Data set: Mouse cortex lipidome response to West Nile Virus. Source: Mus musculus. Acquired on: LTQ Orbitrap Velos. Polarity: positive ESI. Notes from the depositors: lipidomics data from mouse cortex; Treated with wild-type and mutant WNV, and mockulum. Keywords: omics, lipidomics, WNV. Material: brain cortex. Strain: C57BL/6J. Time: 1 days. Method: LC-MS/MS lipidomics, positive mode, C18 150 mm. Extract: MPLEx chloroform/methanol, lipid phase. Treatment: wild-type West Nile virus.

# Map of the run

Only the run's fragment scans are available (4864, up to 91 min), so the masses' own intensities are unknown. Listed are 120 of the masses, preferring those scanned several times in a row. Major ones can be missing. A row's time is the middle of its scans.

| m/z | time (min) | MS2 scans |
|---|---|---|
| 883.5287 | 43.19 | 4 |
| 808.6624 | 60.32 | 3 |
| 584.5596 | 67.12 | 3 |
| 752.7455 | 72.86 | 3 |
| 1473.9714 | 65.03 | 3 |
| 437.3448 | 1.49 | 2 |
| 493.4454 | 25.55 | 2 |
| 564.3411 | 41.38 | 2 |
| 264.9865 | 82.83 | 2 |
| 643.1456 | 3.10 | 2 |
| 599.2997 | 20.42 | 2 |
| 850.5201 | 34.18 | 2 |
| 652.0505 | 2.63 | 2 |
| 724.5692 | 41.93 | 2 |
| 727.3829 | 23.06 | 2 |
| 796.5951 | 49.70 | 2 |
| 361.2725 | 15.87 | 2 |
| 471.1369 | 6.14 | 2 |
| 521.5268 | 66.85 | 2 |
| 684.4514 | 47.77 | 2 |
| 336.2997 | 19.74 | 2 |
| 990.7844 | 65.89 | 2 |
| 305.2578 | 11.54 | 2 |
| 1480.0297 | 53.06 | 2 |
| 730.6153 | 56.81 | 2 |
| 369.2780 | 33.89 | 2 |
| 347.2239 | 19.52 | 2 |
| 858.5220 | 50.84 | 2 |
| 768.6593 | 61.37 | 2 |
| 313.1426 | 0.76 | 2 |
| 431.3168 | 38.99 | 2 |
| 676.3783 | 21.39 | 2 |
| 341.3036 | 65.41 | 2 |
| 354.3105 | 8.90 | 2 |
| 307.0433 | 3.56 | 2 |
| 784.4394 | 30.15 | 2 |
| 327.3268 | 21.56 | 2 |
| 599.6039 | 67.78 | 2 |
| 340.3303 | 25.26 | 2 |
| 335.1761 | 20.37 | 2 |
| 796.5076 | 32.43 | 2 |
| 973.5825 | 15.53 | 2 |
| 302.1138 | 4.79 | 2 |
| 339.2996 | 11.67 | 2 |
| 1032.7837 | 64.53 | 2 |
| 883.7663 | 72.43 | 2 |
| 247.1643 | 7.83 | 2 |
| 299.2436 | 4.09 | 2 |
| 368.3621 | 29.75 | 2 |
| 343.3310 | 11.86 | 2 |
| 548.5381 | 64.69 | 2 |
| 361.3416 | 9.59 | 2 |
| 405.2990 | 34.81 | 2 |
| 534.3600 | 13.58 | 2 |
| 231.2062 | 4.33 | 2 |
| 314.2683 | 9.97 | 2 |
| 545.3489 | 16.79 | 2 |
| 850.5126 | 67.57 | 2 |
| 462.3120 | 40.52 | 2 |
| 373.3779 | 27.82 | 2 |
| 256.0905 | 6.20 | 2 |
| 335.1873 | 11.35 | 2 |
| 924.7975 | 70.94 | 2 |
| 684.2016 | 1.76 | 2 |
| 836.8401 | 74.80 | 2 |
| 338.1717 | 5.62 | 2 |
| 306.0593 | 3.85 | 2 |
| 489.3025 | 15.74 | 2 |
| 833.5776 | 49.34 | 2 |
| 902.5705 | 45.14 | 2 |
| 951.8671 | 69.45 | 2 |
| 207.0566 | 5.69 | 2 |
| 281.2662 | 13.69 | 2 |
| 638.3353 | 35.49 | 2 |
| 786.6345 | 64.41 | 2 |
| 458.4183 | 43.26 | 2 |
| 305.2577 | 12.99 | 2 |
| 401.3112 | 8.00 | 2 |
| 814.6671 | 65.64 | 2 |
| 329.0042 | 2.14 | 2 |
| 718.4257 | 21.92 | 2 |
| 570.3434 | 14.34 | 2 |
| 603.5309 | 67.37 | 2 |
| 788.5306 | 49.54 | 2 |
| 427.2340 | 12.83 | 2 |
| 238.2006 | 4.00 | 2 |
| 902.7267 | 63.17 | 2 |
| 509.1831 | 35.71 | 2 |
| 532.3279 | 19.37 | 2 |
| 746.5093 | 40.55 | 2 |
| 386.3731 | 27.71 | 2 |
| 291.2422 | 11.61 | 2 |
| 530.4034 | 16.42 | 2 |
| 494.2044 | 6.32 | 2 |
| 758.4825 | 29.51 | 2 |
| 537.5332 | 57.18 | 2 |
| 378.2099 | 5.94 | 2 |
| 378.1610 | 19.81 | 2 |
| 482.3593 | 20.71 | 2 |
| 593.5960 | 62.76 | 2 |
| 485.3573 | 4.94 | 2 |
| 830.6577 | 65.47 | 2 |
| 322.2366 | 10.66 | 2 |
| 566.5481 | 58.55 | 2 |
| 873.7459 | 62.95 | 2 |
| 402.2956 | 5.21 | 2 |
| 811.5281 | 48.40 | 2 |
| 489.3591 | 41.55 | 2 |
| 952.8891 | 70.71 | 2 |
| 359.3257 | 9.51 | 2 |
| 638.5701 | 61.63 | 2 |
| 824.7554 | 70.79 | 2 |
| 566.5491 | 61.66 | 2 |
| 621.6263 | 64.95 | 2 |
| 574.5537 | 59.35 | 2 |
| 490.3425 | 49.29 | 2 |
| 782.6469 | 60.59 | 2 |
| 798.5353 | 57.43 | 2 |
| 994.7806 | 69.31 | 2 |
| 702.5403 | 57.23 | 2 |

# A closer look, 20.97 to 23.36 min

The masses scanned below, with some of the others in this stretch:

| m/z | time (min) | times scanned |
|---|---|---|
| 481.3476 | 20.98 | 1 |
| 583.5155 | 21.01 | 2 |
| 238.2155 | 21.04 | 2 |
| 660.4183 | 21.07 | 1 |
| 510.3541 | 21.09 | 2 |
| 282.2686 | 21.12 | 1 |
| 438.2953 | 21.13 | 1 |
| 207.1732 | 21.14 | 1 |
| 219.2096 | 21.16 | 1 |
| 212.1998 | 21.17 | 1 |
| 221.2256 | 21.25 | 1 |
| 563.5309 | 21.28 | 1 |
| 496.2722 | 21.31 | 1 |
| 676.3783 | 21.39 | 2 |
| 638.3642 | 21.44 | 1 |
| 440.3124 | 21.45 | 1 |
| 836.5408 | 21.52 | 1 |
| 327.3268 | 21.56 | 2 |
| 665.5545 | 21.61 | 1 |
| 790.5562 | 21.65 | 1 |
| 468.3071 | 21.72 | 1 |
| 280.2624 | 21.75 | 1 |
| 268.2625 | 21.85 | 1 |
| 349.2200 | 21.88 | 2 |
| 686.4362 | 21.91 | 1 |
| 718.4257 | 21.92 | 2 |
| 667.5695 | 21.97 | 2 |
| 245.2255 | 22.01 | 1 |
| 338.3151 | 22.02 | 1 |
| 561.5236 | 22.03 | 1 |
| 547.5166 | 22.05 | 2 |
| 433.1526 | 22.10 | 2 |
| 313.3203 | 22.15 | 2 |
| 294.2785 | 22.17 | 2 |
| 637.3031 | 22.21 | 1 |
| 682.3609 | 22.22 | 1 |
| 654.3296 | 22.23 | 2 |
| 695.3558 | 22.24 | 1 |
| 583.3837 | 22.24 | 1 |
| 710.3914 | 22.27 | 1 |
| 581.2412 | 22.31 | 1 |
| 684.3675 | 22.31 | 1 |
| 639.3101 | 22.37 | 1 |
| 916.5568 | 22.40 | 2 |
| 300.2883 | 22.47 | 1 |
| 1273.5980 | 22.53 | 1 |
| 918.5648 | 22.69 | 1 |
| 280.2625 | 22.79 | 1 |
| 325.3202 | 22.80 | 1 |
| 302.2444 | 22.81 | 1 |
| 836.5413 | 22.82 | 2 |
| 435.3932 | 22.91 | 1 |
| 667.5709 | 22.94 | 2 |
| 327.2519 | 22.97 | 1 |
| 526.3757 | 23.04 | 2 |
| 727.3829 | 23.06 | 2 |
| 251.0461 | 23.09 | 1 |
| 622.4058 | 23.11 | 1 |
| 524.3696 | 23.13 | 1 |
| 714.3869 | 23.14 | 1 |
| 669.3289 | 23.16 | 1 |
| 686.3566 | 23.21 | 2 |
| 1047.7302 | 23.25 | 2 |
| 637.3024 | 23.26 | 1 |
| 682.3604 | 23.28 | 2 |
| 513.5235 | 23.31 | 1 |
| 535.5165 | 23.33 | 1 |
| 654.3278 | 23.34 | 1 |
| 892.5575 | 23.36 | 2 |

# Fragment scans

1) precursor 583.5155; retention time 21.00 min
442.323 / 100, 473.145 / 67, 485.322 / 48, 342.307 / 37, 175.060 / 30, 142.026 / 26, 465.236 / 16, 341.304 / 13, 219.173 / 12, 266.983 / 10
Unknown.

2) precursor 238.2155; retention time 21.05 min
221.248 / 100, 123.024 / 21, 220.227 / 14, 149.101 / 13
Composition C15H28NO+; not identified further. This scan alone may not settle the call. Much of the strong signal is not assigned to this ion.

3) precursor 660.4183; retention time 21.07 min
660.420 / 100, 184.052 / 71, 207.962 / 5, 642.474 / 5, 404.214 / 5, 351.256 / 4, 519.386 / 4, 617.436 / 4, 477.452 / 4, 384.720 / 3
A weak lead: PS O-28:3, C34H62NO9P, [M+H]+. This scan alone may not settle the call. (p = 0.52)

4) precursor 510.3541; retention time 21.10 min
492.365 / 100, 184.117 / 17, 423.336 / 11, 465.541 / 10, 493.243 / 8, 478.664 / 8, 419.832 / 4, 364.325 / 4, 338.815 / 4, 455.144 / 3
Tentative composition C25H53NO7P+. Much of the strong signal is not assigned to this ion.

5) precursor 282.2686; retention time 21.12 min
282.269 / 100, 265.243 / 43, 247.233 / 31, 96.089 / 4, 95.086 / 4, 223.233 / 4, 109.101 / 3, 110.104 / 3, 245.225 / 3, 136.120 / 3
Mass differences fit NH3 to 265.243, H2O + NH3 to 247.233.

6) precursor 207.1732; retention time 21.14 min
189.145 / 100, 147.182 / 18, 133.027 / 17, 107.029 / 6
Tentative composition C14H23O+. This scan alone may not settle the call. Much of the strong signal is not assigned to this ion.

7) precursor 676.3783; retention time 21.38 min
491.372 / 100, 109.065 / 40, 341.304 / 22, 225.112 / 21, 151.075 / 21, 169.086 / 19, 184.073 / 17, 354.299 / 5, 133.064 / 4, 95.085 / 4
A weak lead: PS 27:3;O, C33H58NO11P, [M+H]+. (p = 0.84).
Peak assignments:
- 109.065 C7H9O+
- 133.064 C9H9O+
- 151.075 C9H11O2+
- 169.086 C9H13O3+
- 184.073 C5H15NO4P+
- 225.112 C12H17O4+
- 341.304 C21H41O3+
- 354.299 C21H40NO3+
- 491.372 C30H51O5+

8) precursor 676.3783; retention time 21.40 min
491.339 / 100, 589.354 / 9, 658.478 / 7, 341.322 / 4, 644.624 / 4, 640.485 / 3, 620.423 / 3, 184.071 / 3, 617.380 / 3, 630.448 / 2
A weak lead: PS 27:3;O, C33H58NO11P, [M+H]+. This scan alone may not settle the call. (p = 0.79).
Peak assignments:
- 491.339 C32H45NO3+•

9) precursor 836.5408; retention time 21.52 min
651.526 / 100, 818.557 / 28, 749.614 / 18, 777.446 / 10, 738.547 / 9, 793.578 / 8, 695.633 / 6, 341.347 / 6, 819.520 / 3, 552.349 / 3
Tentative composition C46H79NO10P+. (p = 0.74)

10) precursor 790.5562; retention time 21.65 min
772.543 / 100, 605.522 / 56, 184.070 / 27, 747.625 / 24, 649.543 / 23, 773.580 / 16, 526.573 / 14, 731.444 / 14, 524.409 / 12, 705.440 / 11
Tentative composition C42H81NO10P+.

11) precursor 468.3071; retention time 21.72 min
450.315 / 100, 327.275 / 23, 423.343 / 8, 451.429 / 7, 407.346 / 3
Tentative composition C22H47NO7P+. Much of the strong signal is not assigned to this ion.

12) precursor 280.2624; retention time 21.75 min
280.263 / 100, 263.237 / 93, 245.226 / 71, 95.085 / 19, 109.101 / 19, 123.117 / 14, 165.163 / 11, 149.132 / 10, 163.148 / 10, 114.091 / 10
A weak lead: FA 18:2 amide, C18H33NO, [M+H]+. (p = 0.66).
Peak assignments:
- 95.085 C7H11+
- 109.101 C8H13+
- 114.091 C6H12NO+
- 123.117 C9H15+
- 149.132 C11H17+
- 163.148 C12H19+
- 165.163 C12H21+
- 245.226 C18H29+ loss of H2O + NH3
- 263.237 C18H31O+ loss of NH3
- 280.263 C18H34NO+ precursor

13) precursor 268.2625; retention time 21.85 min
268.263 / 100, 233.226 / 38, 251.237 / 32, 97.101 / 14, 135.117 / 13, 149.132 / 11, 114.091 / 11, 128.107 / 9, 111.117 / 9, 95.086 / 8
A weak lead: FA 17:1 amide, C17H33NO, [M+H]+. (p = 0.57).
Peak assignments:
- 95.086 C7H11+
- 97.101 C7H13+
- 111.117 C8H15+
- 114.091 C6H12NO+
- 128.107 C7H14NO+
- 135.117 C10H15+
- 233.226 C17H29+ loss of H2O + NH3
- 251.237 C17H31O+ loss of NH3
- 268.263 C17H34NO+ precursor

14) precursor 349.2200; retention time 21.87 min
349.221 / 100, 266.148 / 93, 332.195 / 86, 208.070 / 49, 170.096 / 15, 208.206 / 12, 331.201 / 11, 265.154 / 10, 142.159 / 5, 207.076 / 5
Mass differences fit NH3 to 332.195. Fragments with one fitting formula: 142.159 C9H20N+. Formula candidates: C16H30N4NaO3+, score 0.46.

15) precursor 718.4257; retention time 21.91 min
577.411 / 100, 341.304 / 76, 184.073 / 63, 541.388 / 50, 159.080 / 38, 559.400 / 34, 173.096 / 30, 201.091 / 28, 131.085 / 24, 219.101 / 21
Tentative composition C36H65NO11P+. This scan alone may not settle the call. (p = 0.72).
Peak assignments:
- 131.085 C10H11+
- 159.080 C11H11O+
- 173.096 C12H13O+
- 184.073 C5H15NO4P+
- 201.091 C13H13O2+
- 219.101 C13H15O3+
- 341.304 C21H41O3+
- 559.400 C34H55O6+
- 577.411 C34H57O7+

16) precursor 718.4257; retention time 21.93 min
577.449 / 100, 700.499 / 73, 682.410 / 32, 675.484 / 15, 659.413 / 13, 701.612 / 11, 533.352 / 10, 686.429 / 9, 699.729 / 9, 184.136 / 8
Tentative composition C36H65NO11P+. This scan alone may not settle the call.

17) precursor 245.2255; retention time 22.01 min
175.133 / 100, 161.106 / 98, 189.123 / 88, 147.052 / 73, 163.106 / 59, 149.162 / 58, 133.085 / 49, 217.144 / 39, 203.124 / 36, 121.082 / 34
Composition C18H29+; not identified further. This scan alone may not settle the call. Much of the strong signal is not assigned to this ion.

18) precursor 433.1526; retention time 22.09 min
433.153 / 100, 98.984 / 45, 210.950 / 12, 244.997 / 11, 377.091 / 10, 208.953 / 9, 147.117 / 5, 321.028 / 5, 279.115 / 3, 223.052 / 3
Mass differences fit C4H8 to 377.091. Fragments with one fitting formula: 147.117 C11H15+.

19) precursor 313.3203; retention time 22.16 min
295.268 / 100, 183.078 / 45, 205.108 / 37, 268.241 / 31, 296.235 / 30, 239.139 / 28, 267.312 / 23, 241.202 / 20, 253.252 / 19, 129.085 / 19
Tentative composition C19H41N2O+. Much of the strong signal is not assigned to this ion.

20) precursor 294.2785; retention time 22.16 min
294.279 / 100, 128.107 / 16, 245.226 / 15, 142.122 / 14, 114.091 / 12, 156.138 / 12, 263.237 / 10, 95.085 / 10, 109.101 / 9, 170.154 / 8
A weak lead: FA 18:2 amide of methylamine, C19H35NO, [M+H]+. (p = 0.65).
Peak assignments:
- 95.085 C7H11+
- 109.101 C8H13+
- 114.091 C6H12NO+
- 128.107 C7H14NO+
- 142.122 C8H16NO+
- 156.138 C9H18NO+
- 170.154 C10H20NO+
- 245.226 C18H29+
- 263.237 C18H31O+ loss of CH5N
- 294.279 C19H36NO+ precursor

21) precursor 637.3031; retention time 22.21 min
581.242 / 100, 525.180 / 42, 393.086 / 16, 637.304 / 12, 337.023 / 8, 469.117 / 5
Mass differences fit C4H8 to 581.242. Formula candidates: C27H50NaO15+, score 0.40.

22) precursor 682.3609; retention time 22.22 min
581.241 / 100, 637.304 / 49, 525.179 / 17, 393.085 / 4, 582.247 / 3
Mass differences fit C2H7N to 637.304. Formula candidates: C35H56NO10S+, score 0.12.

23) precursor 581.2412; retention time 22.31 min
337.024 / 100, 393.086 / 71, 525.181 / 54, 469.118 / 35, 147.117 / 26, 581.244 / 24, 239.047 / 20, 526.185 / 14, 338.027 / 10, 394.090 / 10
Mass differences fit C4H8 to 525.181. Fragments with one fitting formula: 147.117 C11H15+.

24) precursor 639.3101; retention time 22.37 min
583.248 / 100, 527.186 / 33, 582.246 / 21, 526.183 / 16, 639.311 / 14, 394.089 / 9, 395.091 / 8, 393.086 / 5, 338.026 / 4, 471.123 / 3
Mass differences fit C4H8 to 583.248. Formula candidates: C31H47N2O12+, score 0.17.

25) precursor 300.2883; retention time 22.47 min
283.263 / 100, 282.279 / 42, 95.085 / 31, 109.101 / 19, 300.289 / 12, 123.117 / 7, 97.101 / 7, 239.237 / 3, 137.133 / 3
Likely Palmitoylethanolamide, CCCCCCCCCCCCCCCC(=O)NCCO or a close isomer (C18H37NO2, [M+H]+). (p = 0.75).
Peak assignments:
- 95.085 C7H11+
- 97.101 C7H13+
- 109.101 C8H13+
- 123.117 C9H15+
- 282.279 C18H36NO+ loss of H2O
- 283.263 C18H35O2+ loss of NH3
- 300.289 C18H38NO2+ precursor

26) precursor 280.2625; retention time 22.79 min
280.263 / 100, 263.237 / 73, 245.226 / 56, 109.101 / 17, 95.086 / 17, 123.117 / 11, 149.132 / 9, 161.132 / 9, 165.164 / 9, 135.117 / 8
Ion C18H34NO+, likely [M+H]+ of C18H33NO; structure open. (p = 0.88).
Peak assignments:
- 95.086 C7H11+
- 109.101 C8H13+
- 123.117 C9H15+
- 135.117 C10H15+
- 149.132 C11H17+
- 165.164 C12H21+
- 245.226 C18H29+ loss of H2O + NH3
- 263.237 C18H31O+ loss of NH3
- 280.263 C18H34NO+ precursor

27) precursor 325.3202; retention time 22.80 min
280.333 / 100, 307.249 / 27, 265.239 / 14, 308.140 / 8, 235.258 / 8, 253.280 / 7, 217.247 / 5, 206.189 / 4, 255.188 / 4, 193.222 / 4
Tentative composition C20H41N2O+. This scan alone may not settle the call. Much of the strong signal is not assigned to this ion.

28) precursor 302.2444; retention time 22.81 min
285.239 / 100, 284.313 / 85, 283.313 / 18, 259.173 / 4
Composition C18H33NNaO+; not identified further. This ion alone may not settle the call.

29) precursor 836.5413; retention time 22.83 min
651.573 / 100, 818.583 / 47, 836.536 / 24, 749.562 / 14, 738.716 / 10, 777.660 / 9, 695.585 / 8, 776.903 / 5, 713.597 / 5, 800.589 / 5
Composition C46H79NO10P+; not identified further. This scan alone may not settle the call.

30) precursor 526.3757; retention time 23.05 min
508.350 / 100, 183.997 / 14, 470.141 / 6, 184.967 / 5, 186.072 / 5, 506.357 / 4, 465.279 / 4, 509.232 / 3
Tentative composition C26H55NO7P+. (p = 0.90) Likely class: Glycerophospholipids. What was isolated is the M+2 isotope of that ion.

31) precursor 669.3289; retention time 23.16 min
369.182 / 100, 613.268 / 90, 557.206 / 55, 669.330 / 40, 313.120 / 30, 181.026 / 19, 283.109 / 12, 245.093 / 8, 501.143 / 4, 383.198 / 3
Mass differences fit C4H8 to 613.268. Formula candidates: C41H46N2NaO5+, score 0.13.

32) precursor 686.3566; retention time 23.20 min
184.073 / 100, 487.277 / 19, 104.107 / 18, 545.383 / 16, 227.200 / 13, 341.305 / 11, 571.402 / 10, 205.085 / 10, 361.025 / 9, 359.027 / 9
Fragments with one fitting formula: 104.107 C5H14NO+.

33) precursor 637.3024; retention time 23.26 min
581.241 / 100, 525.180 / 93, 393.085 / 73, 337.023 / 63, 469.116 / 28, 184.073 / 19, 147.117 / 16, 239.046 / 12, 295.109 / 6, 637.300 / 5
Tentative composition C33H51O8P2+. (p = 0.58).
Peak assignments:
- 147.117 C11H15+
- 239.046 C11H12O4P+
- 295.109 C15H20O4P+
- 337.023 C11H15O8P2+
- 393.085 C15H23O8P2+
- 469.116 C21H27O8P2+
- 525.180 C25H35O8P2+
- 581.241 C29H43O8P2+ loss of C4H8
- 637.300 C33H51O8P2+ precursor

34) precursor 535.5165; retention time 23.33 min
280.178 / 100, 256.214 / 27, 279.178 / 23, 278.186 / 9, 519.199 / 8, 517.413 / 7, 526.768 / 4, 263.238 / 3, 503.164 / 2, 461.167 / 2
Tentative composition C34H67N2O2+. This scan alone may not settle the call. Much of the strong signal is not assigned to this ion.

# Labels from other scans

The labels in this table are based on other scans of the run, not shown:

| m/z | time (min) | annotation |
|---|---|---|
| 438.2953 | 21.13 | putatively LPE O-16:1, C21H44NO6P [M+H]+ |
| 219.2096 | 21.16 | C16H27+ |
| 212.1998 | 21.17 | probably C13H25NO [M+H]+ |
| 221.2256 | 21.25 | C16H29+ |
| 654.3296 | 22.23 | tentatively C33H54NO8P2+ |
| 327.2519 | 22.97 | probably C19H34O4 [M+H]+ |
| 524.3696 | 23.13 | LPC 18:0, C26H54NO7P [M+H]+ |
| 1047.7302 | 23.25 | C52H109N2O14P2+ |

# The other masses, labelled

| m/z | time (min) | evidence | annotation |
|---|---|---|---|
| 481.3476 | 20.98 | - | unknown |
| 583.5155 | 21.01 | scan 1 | unknown |
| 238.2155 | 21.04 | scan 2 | probably C15H28NO+ (the spectrum may be mixed) |
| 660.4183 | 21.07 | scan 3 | tentatively PS O-28:3, C34H62NO9P [M+H]+ |
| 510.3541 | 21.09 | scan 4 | tentatively C25H53NO7P+ (the spectrum may be mixed) |
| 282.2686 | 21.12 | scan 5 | unknown |
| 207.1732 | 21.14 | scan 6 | tentatively C14H23O+ (the spectrum may be mixed) |
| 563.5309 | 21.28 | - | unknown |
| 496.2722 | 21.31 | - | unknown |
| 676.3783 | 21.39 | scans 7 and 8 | tentatively PS 27:3;O, C33H58NO11P [M+H]+ |
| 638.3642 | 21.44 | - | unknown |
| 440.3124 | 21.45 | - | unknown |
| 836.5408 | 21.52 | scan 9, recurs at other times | tentatively C46H79NO10P+ (perhaps background, or a peak's tail) |
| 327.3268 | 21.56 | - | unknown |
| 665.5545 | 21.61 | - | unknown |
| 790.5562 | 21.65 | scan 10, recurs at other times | tentatively C42H81NO10P+ (perhaps background, or a peak's tail) |
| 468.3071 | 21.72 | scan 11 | tentatively C22H47NO7P+ (the spectrum may be mixed) |
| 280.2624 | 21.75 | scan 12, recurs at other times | tentatively FA 18:2 amide, C18H33NO [M+H]+ (perhaps background, or a peak's tail) |
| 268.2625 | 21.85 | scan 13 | tentatively FA 17:1 amide, C17H33NO [M+H]+, usually a lab contaminant |
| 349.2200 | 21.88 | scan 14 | unknown |
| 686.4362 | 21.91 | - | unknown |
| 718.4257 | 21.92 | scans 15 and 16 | tentatively C36H65NO11P+ |
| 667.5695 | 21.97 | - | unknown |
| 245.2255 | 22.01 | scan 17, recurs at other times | probably C18H29+ (the spectrum may be mixed) (perhaps background, or a peak's tail) |
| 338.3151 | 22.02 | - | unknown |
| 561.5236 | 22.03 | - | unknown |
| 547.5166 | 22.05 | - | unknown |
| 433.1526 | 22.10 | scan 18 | unknown |
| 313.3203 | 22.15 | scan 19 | tentatively C19H41N2O+ (the spectrum may be mixed) |
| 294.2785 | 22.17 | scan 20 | tentatively FA 18:2 amide of methylamine, C19H35NO [M+H]+ |
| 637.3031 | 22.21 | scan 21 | unknown |
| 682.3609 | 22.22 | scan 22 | unknown |
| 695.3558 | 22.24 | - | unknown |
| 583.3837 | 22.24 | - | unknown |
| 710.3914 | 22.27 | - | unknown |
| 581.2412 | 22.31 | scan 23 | unknown |
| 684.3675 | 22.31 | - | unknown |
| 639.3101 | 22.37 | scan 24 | unknown |
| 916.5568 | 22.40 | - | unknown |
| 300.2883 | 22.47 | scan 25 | likely Palmitoylethanolamide or an isomer, C18H37NO2 [M+H]+ |
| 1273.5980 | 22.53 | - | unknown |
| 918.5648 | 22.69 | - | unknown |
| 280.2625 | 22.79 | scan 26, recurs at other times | probably C18H33NO [M+H]+ (perhaps background, or a peak's tail) |
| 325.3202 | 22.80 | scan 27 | tentatively C20H41N2O+ (the spectrum may be mixed) |
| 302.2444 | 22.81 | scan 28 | probably C18H33NNaO+ |
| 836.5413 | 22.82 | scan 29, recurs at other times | probably C46H79NO10P+ (perhaps background, or a peak's tail) |
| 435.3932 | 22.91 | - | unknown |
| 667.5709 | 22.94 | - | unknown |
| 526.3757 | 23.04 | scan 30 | perhaps an isotope peak of C26H55NO7P+ |
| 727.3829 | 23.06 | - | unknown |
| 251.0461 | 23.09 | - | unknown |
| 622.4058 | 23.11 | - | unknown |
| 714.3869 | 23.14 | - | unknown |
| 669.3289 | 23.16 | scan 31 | unknown |
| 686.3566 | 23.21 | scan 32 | unknown |
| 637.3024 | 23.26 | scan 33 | tentatively C33H51O8P2+ |
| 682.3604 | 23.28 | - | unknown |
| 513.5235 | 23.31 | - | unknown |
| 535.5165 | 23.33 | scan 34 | tentatively C34H67N2O2+ (the spectrum may be mixed) |
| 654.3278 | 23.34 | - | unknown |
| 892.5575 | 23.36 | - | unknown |